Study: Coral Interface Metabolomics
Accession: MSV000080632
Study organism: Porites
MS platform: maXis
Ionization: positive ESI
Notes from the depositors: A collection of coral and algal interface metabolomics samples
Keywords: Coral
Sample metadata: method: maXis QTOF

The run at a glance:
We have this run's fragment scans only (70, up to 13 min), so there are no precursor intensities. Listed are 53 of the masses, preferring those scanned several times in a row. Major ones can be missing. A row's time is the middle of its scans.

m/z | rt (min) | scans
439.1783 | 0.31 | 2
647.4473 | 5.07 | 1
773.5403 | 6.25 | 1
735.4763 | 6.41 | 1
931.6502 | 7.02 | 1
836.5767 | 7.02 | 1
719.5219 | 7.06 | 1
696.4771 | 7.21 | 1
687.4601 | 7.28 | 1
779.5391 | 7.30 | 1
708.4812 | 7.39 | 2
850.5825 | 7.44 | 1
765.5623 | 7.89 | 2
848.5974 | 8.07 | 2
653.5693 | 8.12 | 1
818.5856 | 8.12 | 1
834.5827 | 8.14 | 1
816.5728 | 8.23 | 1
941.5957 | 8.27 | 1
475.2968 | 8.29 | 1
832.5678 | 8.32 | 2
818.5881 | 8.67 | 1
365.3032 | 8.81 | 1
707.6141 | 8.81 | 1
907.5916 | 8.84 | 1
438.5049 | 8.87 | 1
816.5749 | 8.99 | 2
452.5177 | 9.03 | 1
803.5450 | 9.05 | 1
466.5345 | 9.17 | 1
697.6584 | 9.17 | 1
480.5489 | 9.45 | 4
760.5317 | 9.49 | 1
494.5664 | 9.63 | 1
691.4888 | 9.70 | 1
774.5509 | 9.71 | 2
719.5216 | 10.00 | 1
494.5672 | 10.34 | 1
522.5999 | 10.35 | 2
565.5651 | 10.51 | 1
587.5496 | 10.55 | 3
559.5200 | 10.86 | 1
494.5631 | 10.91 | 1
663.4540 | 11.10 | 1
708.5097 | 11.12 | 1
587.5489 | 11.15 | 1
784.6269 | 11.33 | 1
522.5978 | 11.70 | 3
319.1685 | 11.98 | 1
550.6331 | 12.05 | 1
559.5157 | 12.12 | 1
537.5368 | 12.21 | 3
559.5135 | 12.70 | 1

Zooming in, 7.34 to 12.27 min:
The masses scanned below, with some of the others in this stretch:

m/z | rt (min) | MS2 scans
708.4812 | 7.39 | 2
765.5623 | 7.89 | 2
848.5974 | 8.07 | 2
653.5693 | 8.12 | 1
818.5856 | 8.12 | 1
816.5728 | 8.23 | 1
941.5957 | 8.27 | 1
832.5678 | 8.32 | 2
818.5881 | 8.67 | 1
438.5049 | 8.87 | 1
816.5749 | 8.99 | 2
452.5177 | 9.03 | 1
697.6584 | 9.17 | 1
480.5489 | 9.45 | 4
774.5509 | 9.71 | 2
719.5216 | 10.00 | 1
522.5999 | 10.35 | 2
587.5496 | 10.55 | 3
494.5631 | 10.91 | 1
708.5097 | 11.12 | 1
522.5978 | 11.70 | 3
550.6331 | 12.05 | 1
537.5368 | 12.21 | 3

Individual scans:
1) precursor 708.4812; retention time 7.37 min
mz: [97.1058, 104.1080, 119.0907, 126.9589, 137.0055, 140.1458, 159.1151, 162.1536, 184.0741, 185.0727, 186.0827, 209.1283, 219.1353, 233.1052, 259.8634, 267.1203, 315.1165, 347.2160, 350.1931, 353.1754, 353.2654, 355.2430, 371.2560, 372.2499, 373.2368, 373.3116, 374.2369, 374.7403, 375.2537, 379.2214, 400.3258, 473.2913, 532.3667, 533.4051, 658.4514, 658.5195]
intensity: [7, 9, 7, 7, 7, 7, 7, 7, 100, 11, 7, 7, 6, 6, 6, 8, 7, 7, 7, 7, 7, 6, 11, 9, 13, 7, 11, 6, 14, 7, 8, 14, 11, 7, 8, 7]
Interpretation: Best ion formula, uncertain: C36H71NO10P+. Likely class: Glycerophospholipids.
Fragment ions:
473.2913: C24H44NO6P+•
375.2537: C23H35O4+
373.3116: C25H41O2+
372.2499: C16H39NO6P+
371.2560: C17H40O6P+
355.2430: C27H31+
353.1754: C22H25O4+
184.0741: C5H15NO4P+
126.9589: C4O3P+

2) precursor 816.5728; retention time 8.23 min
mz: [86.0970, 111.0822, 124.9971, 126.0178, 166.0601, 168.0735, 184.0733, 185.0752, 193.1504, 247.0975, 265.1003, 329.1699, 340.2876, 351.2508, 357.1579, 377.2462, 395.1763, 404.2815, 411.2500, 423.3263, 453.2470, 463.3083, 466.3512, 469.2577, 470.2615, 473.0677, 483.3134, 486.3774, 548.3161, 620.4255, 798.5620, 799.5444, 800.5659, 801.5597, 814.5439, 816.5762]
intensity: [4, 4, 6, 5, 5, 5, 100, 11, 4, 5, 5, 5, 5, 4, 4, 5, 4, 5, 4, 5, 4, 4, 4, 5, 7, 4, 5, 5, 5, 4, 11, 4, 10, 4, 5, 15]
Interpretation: Likely the lipid PC 36:3;O2 (C44H82NO10P, [M+H]+).
Fragment ions:
816.5762: C44H83NO10P+ precursor
799.5444: C44H80O10P+ loss of NH3
798.5620: C44H81NO9P+ loss of H2O
620.4255: C32H63NO8P+ loss of C12H20O2
486.3774: C27H52NO6+
469.2577: C21H42O9P+
466.3512: C27H48NO5+
423.3263: C29H43O2+
411.2500: C19H40O7P+
404.2815: C24H38NO4+
395.1763: C24H28O3P+
265.1003: C21H13+
247.0975: C14H15O4+
184.0733: C5H15NO4P+
126.0178: C5H4NO3+
86.0970: C5H12N+

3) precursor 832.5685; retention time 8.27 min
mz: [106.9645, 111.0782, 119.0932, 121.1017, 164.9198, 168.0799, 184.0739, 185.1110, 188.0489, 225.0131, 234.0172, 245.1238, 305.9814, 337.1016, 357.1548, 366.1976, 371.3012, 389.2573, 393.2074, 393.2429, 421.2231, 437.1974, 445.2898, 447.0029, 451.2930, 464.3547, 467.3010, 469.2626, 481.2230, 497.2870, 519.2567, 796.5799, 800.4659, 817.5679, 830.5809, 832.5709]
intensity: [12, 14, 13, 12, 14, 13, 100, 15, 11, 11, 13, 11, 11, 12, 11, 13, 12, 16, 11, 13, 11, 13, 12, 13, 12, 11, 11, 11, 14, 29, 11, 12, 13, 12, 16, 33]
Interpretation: Best ion formula, uncertain: C44H83NO11P+.
Fragment ions:
832.5709: C44H83NO11P+ precursor
519.2567: C24H42NO9P+•
497.2870: C23H46O9P+
467.3010: C26H43O7+
451.2930: C25H41NO6+•
445.2898: C34H37+
437.1974: C26H29O6+
421.2231: C23H33O7+
393.2429: C26H33O3+
393.2074: C25H29O4+
389.2573: C23H35NO4+•
357.1548: C17H25O8+
234.0172: C7H9NO6P+
184.0739: C5H15NO4P+
168.0799: C12H10N+
121.1017: C9H13+
Chance of each structure for C44H82NO11P [M+H]+:
p-isopgf2-pc, CCCCCCCCCCCCCCCC(=O)OCC(COP(=O)([O-])OCC[N+](C)(C)C)OC(=O)CCCC=CCC1C(O)CC(O)C1C=CC(O)CCCCC 0.14
something else 0.86

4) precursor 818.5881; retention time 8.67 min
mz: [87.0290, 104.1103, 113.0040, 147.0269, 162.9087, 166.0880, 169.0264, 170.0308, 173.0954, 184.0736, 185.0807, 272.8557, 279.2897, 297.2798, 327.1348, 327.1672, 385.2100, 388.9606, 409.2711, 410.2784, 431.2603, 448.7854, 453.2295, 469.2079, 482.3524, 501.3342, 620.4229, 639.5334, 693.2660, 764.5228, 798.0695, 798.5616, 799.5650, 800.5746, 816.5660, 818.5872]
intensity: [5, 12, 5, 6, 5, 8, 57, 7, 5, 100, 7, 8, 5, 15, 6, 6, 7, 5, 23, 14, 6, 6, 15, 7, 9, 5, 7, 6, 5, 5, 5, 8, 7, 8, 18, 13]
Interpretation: A weak lead: PC 36:2;O2, C44H84NO10P, [M+H]+.
Fragment ions:
818.5872: C44H85NO10P+ precursor
501.3342: C27H50O6P+
409.2711: C20H42O6P+
327.1348: C16H24O5P+
297.2798: C19H37O2+
185.0807: C9H13O4+
184.0736: C5H15NO4P+
173.0954: C12H13O+
169.0264: C4H10O5P+

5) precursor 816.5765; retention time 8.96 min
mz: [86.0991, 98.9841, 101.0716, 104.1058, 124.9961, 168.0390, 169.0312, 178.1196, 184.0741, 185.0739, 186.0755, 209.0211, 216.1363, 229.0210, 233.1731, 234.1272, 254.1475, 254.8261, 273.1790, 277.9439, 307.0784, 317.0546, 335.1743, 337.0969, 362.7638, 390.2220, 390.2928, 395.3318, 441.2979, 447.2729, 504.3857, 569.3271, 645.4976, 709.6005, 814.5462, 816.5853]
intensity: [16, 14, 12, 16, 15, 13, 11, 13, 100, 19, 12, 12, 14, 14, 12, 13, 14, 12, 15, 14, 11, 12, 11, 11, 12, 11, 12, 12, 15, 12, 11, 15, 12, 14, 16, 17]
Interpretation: Best ion formula, uncertain: C44H83NO10P+. Likely class: Glycerophospholipids.
Fragment ions:
709.6005: C43H81O7+ loss of CH2NO3P
645.4976: C39H67NO6+•
395.3318: C28H43O+
390.2220: C29H28N+
335.1743: C18H25NO5+•
307.0784: C8H20O10P+
234.1272: C17H16N+
209.0211: C6H10O6P+
186.0755: C8H12NO4+
184.0741: C5H15NO4P+
98.9841: H4O4P+

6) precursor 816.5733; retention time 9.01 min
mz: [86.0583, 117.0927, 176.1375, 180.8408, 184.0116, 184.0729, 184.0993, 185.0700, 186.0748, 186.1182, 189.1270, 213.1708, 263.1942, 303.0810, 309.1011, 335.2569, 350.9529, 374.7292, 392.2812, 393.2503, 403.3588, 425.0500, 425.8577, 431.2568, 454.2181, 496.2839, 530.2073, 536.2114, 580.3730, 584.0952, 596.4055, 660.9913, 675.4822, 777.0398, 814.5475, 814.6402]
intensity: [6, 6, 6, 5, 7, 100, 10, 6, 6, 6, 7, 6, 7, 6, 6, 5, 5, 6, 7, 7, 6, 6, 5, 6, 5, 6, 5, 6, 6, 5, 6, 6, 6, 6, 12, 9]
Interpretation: Likely the lipid PC 36:3;O2 (C44H82NO10P, [M+H]+).
Fragment ions:
596.4055: C33H59NO6P+
454.2181: C19H37NO9P+
403.3588: C27H47O2+
392.2812: C23H38NO4+
335.2569: C21H35O3+
189.1270: C13H17O+
184.0729: C5H15NO4P+

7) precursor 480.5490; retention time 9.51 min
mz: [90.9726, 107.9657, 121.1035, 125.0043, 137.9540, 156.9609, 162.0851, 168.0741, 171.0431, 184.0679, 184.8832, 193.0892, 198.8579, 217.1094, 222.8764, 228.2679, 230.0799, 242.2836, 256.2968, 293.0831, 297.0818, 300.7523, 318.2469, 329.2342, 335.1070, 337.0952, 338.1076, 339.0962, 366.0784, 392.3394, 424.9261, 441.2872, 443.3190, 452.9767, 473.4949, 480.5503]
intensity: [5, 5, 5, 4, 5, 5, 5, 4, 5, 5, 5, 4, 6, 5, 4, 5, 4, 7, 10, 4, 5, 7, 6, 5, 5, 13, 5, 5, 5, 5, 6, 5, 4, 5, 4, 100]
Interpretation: Best ion formula, uncertain: C33H70N+.

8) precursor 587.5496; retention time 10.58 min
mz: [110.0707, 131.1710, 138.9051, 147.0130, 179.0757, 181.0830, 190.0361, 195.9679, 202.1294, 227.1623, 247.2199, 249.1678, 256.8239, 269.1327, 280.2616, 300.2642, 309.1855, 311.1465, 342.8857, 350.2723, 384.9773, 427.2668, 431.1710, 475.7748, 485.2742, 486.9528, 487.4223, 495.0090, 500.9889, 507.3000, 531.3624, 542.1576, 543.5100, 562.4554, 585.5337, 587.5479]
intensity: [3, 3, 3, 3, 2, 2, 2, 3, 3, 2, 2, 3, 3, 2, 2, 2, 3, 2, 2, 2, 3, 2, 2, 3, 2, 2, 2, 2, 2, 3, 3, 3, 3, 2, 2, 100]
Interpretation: Composition C36H72N2NaO2+; not identified further. Another ion of the same compound would help confirm this.

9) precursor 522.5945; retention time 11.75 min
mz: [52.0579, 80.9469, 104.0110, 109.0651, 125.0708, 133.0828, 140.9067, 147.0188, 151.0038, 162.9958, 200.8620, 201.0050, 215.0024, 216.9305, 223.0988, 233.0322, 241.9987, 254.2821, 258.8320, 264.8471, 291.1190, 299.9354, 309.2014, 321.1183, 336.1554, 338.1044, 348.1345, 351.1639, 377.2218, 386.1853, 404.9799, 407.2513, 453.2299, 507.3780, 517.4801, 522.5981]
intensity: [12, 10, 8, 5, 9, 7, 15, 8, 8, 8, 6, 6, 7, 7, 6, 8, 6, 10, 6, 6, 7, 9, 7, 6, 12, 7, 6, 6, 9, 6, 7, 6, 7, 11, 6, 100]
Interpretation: Best ion formula, uncertain: C36H76N+. A better scan would help confirm this.

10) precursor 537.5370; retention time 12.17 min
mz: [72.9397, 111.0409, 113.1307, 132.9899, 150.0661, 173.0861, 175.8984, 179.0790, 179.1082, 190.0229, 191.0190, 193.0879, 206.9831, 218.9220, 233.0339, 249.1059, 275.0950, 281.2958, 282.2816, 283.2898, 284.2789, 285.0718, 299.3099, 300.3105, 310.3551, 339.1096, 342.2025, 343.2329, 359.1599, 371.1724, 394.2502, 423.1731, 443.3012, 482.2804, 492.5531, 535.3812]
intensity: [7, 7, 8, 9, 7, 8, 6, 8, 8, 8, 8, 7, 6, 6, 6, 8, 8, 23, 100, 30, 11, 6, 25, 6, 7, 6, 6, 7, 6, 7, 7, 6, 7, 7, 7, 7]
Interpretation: Best ion formula, uncertain: C34H69N2O2+. A better scan would help confirm this.

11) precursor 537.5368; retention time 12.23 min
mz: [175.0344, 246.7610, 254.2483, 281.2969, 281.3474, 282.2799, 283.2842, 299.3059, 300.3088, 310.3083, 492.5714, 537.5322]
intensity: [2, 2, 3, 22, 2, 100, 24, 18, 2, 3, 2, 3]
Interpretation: Best ion formula, uncertain: C34H69N2O2+. A better scan would help confirm this.
Fragment ions:
537.5322: C34H69N2O2+ precursor
299.3059: C18H39N2O+
282.2799: C18H36NO+
Chance of each structure for C34H68N2O2 [M+H]+:
N-[2-(hexadecanoylamino)ethyl]hexadecanamide, CCCCCCCCCCCCCCCC(=O)NCCNC(=O)CCCCCCCCCCCCCCC 0.22
2-hexyl-N-[2-(2-hexyldecanoylamino)ethyl]decanamide, CCCCCCCCC(CCCCCC)C(=O)NCCNC(=O)C(CCCCCC)CCCCCCCC 0.07
something else 0.71

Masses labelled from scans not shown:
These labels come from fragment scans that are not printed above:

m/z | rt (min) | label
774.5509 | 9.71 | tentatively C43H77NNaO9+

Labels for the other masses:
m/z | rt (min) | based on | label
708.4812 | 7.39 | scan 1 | tentatively C36H71NO10P+
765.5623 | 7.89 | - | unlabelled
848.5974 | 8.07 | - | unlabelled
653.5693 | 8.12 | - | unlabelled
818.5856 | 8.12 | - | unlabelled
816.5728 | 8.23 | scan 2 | likely PC 36:3;O2, C44H82NO10P [M+H]+
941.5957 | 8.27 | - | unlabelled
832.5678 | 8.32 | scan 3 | tentatively C44H83NO11P+
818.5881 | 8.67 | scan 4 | tentatively PC 36:2;O2, C44H84NO10P [M+H]+
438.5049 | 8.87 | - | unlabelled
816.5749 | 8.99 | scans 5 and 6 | likely PC 36:3;O2, C44H82NO10P [M+H]+
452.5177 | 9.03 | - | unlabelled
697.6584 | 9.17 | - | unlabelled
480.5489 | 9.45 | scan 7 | tentatively C33H70N+
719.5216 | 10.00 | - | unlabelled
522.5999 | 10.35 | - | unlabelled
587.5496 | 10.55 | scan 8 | probably C36H72N2NaO2+
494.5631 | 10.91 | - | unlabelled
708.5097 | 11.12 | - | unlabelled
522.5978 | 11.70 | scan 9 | tentatively C36H76N+
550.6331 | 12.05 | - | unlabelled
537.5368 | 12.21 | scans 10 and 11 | tentatively C34H69N2O2+